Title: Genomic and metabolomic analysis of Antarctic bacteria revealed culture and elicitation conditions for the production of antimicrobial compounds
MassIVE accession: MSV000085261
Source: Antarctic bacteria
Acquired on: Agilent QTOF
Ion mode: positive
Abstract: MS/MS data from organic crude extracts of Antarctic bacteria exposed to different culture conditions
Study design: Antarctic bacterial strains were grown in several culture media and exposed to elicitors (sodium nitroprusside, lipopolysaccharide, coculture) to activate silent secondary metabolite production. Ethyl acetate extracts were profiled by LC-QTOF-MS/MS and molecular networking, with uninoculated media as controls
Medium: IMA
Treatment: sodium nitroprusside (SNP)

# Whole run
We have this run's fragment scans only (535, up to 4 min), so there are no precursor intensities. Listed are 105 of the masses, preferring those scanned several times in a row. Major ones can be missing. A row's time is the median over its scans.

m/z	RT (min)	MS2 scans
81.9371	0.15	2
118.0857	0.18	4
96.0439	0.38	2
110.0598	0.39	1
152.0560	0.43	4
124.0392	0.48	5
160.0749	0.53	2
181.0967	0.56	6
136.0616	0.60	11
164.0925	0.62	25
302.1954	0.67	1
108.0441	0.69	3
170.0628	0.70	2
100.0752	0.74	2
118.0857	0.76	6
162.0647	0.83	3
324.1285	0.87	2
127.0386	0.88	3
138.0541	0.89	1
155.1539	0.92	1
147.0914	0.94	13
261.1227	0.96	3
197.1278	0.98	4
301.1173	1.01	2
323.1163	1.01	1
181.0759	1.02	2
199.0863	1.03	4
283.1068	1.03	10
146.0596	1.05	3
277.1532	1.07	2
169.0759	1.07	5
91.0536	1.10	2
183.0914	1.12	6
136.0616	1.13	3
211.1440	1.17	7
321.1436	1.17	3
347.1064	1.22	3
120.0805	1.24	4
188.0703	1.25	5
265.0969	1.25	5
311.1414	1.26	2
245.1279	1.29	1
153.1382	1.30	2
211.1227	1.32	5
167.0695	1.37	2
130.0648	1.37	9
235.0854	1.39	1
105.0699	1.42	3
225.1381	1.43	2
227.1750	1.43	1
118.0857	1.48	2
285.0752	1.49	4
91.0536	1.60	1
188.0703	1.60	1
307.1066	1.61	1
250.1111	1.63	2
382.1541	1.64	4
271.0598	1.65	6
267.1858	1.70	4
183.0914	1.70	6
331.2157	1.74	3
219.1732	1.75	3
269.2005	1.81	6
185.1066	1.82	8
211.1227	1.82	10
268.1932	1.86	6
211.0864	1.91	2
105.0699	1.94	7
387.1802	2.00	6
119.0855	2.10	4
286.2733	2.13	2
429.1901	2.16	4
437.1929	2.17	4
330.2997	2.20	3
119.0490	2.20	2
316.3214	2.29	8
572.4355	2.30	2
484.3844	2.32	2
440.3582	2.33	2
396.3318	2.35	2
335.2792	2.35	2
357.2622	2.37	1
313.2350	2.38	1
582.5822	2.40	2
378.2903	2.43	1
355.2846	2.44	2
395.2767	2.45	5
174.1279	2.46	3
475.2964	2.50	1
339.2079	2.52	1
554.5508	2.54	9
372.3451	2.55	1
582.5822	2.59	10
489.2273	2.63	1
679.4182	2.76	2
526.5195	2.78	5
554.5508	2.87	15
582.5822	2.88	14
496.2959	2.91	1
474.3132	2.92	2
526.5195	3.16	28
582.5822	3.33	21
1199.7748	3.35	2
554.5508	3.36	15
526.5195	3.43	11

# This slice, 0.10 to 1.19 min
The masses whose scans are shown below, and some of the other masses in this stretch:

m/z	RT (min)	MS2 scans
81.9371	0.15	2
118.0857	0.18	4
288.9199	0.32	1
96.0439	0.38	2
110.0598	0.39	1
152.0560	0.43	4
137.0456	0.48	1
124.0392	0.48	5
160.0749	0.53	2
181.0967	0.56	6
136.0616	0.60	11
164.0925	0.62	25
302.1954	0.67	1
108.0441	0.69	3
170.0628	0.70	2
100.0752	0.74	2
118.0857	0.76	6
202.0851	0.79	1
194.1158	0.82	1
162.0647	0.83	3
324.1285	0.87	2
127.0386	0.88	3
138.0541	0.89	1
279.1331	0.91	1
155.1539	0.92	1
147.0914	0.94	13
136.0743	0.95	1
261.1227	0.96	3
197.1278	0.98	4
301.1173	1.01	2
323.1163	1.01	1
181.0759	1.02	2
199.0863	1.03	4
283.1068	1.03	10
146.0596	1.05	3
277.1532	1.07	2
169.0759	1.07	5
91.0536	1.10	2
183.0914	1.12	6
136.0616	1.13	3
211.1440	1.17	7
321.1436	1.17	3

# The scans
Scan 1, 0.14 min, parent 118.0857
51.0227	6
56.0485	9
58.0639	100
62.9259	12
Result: Composition C5H12NO2+; not identified further. Estimated probability 1.00.
Peak formulas, by exact mass: 51.0227: C4H3+ | 56.0485: C3H6N+ (loss of C2H6O2) | 58.0639: C3H8N+ (loss of C2H4O2)

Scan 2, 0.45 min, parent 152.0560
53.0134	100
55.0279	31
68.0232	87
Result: Composition C5H6N5O+; not identified further. Estimated probability 1.00. Class: Imidazopyrimidines.
Peak formulas, by exact mass: 53.0134: C2HN2+ (loss of C3H5N3O) | 55.0279: C2H3N2+ (loss of C3H3N3O)

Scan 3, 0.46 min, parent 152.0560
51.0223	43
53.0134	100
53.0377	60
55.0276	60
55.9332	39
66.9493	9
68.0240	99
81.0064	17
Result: Composition C5H6N5O+; not identified further. Estimated probability 1.00.
Peak formulas, by exact mass: 53.0134: C2HN2+ (loss of C3H5N3O) | 55.0276: C2H3N2+ (loss of C3H3N3O)

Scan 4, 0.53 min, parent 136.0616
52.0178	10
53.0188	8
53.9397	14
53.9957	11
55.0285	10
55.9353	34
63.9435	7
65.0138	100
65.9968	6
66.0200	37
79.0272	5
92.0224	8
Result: Composition C5H6N5+; not identified further. Estimated probability 1.00.
Peak formulas, by exact mass: 52.0178: C3H2N+ (loss of C2H4N4) | 55.0285: C2H3N2+ (loss of C3H3N3) | 65.0138: C3HN2+ (loss of C2H5N3) | 79.0272: C4H3N2+ (loss of CH3N3) | 92.0224: C4H2N3+ (loss of CH4N2)

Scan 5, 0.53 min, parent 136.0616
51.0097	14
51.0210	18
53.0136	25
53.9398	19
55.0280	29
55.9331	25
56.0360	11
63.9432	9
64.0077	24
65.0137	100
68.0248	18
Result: Composition C5H6N5+; not identified further. Estimated probability 1.00.
Peak formulas, by exact mass: 53.0136: C2HN2+ (loss of C3H5N3) | 55.0280: C2H3N2+ (loss of C3H3N3) | 65.0137: C3HN2+ (loss of C2H5N3)

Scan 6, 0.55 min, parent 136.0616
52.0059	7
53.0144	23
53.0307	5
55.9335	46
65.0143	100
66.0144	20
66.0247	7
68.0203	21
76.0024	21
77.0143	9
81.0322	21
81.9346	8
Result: Composition C5H6N5+; not identified further. Estimated probability 0.94.
Peak formulas, by exact mass: 53.0144: C2HN2+ (loss of C3H5N3) | 65.0143: C3HN2+ (loss of C2H5N3) | 77.0143: C4HN2+ (loss of CH5N3)

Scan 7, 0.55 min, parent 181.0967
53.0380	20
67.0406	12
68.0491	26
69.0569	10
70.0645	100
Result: Composition C9H13N2O2+; not identified further. Estimated probability 0.99.
Peak formulas, by exact mass: 53.0380: C4H5+ (loss of C5H8N2O2) | 68.0491: C4H6N+ (loss of C5H7NO2) | 70.0645: C4H8N+ (loss of C5H5NO2)

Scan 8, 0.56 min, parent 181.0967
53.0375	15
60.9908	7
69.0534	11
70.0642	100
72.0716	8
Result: Composition C9H13N2O2+; not identified further. Estimated probability 1.00.
Peak formulas, by exact mass: 53.0375: C4H5+ (loss of C5H8N2O2) | 70.0642: C4H8N+ (loss of C5H5NO2)

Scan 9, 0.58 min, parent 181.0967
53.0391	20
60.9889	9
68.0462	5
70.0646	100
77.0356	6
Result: Composition C9H13N2O2+; not identified further. Estimated probability 0.99.
Peak formulas, by exact mass: 53.0391: C4H5+ (loss of C5H8N2O2) | 70.0646: C4H8N+ (loss of C5H5NO2)

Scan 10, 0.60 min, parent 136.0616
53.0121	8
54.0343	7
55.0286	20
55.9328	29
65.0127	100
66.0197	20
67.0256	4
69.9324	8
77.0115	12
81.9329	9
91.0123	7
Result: Composition C5H6N5+; not identified further. Estimated probability 1.00.
Peak formulas, by exact mass: 53.0121: C2HN2+ (loss of C3H5N3) | 54.0343: C3H4N+ (loss of C2H2N4) | 55.0286: C2H3N2+ (loss of C3H3N3) | 65.0127: C3HN2+ (loss of C2H5N3) | 77.0115: C4HN2+ (loss of CH5N3)

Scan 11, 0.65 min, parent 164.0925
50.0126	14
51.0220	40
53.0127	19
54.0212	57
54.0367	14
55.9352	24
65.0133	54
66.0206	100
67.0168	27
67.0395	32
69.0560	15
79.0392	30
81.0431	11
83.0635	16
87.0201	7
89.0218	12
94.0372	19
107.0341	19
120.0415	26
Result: Likely formula C7H9N5 ([M+H]+, ion C7H10N5+). Estimated probability 0.94.
Peak formulas, by exact mass: 51.0220: C4H3+ (loss of C3H7N5) | 53.0127: C2HN2+ (loss of C5H9N3) | 65.0133: C3HN2+ (loss of C4H9N3) | 81.0431: C4H5N2+ (loss of C3H5N3) | 107.0341: C4H3N4+ (loss of C3H7N)
Chance of each structure: 6-dimethylaminopurine, CN(C)c1ncnc2nc[nH]c12 as [M+H]+, p=0.47 | 3,9-dimethyladenine, Cn1cnc2c(N)nc[n+](C)c21 as [M]+, p=0.04 | something else, p=0.49

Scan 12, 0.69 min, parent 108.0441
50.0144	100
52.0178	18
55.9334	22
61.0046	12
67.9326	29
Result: Composition C6H6NO+; not identified further. Estimated probability 0.96.

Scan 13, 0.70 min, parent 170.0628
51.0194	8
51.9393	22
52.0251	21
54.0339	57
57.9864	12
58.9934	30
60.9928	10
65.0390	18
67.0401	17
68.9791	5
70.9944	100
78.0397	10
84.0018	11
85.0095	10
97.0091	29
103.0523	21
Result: Likely formula C8H11NOS ([M+H]+, ion C8H12NOS+). Estimated probability 0.70.
Peak formulas, by exact mass: 54.0339: C3H4N+ (loss of C5H8OS) | 58.9934: C2H3S+ (loss of C6H9NO) | 65.0390: C5H5+ (loss of C3H7NOS) | 68.9791: C3HS+ (loss of C5H11NO) | 70.9944: C3H3S+ (loss of C5H9NO) | 85.0095: C4H5S+ (loss of C4H7NO) | 97.0091: C5H5S+ (loss of C3H7NO) | 103.0523: C8H7+
Chance of each structure for C8H11NOS [M+H]+: 2,5-dimethyl-5,6-dihydro-4H-cyclopenta[d][1,2]thiazol-3-one, CC1Cc2sn(C)c(=O)c2C1, p=0.11 | N-(2,4-dimethylthiophen-3-yl)acetamide, CC(=O)Nc1c(C)csc1C, p=0.06 | 3,3-dimethyl-2,4-dihydrothieno[3,4-b][1,4]oxazine, CC1(C)COc2cscc2N1, p=0.05 | something else, p=0.78

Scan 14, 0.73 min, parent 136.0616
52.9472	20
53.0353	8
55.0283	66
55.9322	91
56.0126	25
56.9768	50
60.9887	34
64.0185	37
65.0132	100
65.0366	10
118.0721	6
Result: Composition C5H6N5+; not identified further. Estimated probability 0.94.
Peak formulas, by exact mass: 55.0283: C2H3N2+ (loss of C3H3N3) | 65.0132: C3HN2+ (loss of C2H5N3)

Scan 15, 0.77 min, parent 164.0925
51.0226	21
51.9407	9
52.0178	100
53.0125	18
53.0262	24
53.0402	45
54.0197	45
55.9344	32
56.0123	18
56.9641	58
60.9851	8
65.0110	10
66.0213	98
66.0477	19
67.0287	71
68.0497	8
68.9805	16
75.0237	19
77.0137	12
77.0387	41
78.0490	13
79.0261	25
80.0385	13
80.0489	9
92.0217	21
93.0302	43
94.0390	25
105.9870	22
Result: Likely formula C7H9N5 ([M+H]+, ion C7H10N5+). Estimated probability 0.98.
Peak formulas, by exact mass: 51.0226: C4H3+ (loss of C3H7N5) | 52.0178: C3H2N+ (loss of C4H8N4) | 53.0125: C2HN2+ (loss of C5H9N3) | 67.0287: C3H3N2+ (loss of C4H7N3) | 68.0497: C4H6N+ (loss of C3H4N4) | 77.0137: C4HN2+ (loss of C3H9N3) | 80.0489: C5H6N+ (loss of C2H4N4) | 94.0390: C4H4N3+ (loss of C3H6N2)
Chance of each structure: 6-dimethylaminopurine, CN(C)c1ncnc2nc[nH]c12 as [M+H]+, p=0.26 | 3,9-dimethyladenine, Cn1cnc2c(N)nc[n+](C)c21 as [M]+, p=0.05 | something else, p=0.69

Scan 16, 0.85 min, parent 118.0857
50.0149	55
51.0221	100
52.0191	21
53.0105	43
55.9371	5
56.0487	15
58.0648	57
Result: Composition C5H12NO2+; not identified further. Estimated probability 0.96.
Peak formulas, by exact mass: 51.0221: C4H3+ | 52.0191: C3H2N+ | 56.0487: C3H6N+ (loss of C2H6O2) | 58.0648: C3H8N+ (loss of C2H4O2)

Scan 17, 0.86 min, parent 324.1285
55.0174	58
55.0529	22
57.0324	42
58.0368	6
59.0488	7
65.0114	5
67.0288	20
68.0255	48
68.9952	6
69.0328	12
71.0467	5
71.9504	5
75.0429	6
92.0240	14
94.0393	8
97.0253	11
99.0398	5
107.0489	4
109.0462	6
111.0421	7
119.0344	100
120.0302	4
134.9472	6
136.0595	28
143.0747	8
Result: Likely formula C13H17N5O5 ([M+H]+, ion C13H18N5O5+). Estimated probability 0.96.
Peak formulas, by exact mass: 55.0174: C3H3O+ | 55.0529: C4H7+ | 57.0324: C3H5O+ | 59.0488: C3H7O+ | 67.0288: C3H3N2+ | 68.9952: C3HO2+ | 69.0328: C4H5O+ | 75.0429: C3H7O2+ | 92.0240: C4H2N3+ | 94.0393: C4H4N3+ | 107.0489: C7H7O+ | 136.0595: C4H10NO4+ (loss of C9H8N4O)

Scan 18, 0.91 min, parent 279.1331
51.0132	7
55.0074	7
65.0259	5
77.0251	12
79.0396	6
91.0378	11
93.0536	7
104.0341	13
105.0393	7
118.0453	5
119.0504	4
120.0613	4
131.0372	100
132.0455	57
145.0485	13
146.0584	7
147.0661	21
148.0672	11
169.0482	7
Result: Likely alpha-ribazole, Cc1cc2ncn(C3OC(CO)C(O)C3O)c2cc1C (C14H18N2O4, [M+H]+). Estimated probability 0.72. Class: Nucleoside and nucleotide analogues. A better scan would help confirm this.
Peak formulas, by exact mass: 79.0396: C2H7O3+ | 91.0378: C3H7O3+ (loss of C11H12N2O) | 93.0536: C3H9O3+ (loss of C11H10N2O) | 104.0341: C3H6NO3+ (loss of C11H13NO) | 132.0455: C8H6NO+ (loss of C6H13NO3) | 145.0485: C6H9O4+ (loss of C8H10N2) | 146.0584: C9H8NO+ (loss of C5H11NO3) | 147.0661: C6H11O4+ (loss of C8H8N2) | 169.0482: C8H9O4+ (loss of C6H10N2)
Chance of each structure for C14H18N2O4 [M+H]+: alpha-ribazole, Cc1cc2ncn(C3OC(CO)C(O)C3O)c2cc1C, p=0.72 | 2-(5,6-dimethylbenzimidazol-1-yl)oxane-3,4,5-triol, Cc1cc2ncn(C3OCC(O)C(O)C3O)c2cc1C, p=0.04 | something else, p=0.24

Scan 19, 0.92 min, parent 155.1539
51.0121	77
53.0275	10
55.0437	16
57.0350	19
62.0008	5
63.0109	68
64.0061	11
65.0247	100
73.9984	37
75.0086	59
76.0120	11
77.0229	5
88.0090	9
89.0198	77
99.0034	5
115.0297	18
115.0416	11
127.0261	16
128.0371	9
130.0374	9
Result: Ion formula probably C9H19N2+. A better scan would help confirm this. Much of the strong signal is not assigned to this ion.

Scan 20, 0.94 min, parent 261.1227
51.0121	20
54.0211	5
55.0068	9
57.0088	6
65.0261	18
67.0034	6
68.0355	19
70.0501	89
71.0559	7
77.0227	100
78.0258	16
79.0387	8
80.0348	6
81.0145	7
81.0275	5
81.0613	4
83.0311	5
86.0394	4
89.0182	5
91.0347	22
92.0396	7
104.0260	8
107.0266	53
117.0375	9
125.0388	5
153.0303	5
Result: Composition C14H17N2O3+; not identified further. A better scan would help confirm this.

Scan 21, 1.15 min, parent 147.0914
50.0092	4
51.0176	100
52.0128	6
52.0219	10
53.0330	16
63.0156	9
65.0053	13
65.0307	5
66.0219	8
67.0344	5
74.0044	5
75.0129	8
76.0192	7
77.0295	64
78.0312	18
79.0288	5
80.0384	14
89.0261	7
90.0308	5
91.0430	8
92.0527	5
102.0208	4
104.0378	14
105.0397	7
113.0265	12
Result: Ion formula probably C9H11N2+. Much of the strong signal is not assigned to this ion.

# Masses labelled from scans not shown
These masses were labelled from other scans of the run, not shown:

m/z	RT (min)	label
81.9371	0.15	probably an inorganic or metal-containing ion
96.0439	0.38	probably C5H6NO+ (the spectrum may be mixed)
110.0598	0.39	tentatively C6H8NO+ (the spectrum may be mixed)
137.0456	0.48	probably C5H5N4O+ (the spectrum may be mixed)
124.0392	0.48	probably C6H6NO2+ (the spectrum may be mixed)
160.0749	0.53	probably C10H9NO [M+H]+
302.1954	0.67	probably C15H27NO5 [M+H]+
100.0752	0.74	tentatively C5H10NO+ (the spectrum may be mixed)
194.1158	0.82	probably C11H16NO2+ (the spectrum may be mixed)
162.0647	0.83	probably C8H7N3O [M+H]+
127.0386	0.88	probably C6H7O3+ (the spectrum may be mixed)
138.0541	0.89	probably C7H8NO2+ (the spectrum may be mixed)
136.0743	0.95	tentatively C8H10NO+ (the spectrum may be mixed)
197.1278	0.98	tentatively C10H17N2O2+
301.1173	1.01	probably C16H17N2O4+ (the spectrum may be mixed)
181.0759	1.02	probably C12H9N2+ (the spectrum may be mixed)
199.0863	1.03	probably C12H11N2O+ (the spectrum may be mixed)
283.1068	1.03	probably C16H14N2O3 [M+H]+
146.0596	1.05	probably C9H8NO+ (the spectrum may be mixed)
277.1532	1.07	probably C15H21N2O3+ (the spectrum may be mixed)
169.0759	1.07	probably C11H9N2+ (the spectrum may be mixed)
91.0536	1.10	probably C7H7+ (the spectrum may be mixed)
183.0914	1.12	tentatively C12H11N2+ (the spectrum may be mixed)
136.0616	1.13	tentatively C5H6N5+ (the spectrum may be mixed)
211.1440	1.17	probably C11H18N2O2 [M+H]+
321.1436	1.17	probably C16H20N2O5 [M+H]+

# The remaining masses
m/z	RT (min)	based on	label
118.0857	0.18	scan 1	C5H12NO2+
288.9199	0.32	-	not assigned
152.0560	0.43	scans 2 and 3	C5H6N5O+
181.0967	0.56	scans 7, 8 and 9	C9H13N2O2+
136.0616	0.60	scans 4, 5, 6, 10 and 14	C5H6N5+
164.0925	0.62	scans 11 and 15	probably C7H9N5 [M+H]+
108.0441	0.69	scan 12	C6H6NO+
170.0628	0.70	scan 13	probably C8H11NOS [M+H]+
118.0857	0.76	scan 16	C5H12NO2+
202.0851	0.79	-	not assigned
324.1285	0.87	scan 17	probably C13H17N5O5 [M+H]+
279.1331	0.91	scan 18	likely alpha-ribazole, C14H18N2O4 [M+H]+
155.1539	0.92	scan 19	tentatively C9H19N2+ (the spectrum may be mixed)
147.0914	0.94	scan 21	tentatively C9H11N2+ (the spectrum may be mixed)
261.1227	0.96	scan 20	probably C14H17N2O3+
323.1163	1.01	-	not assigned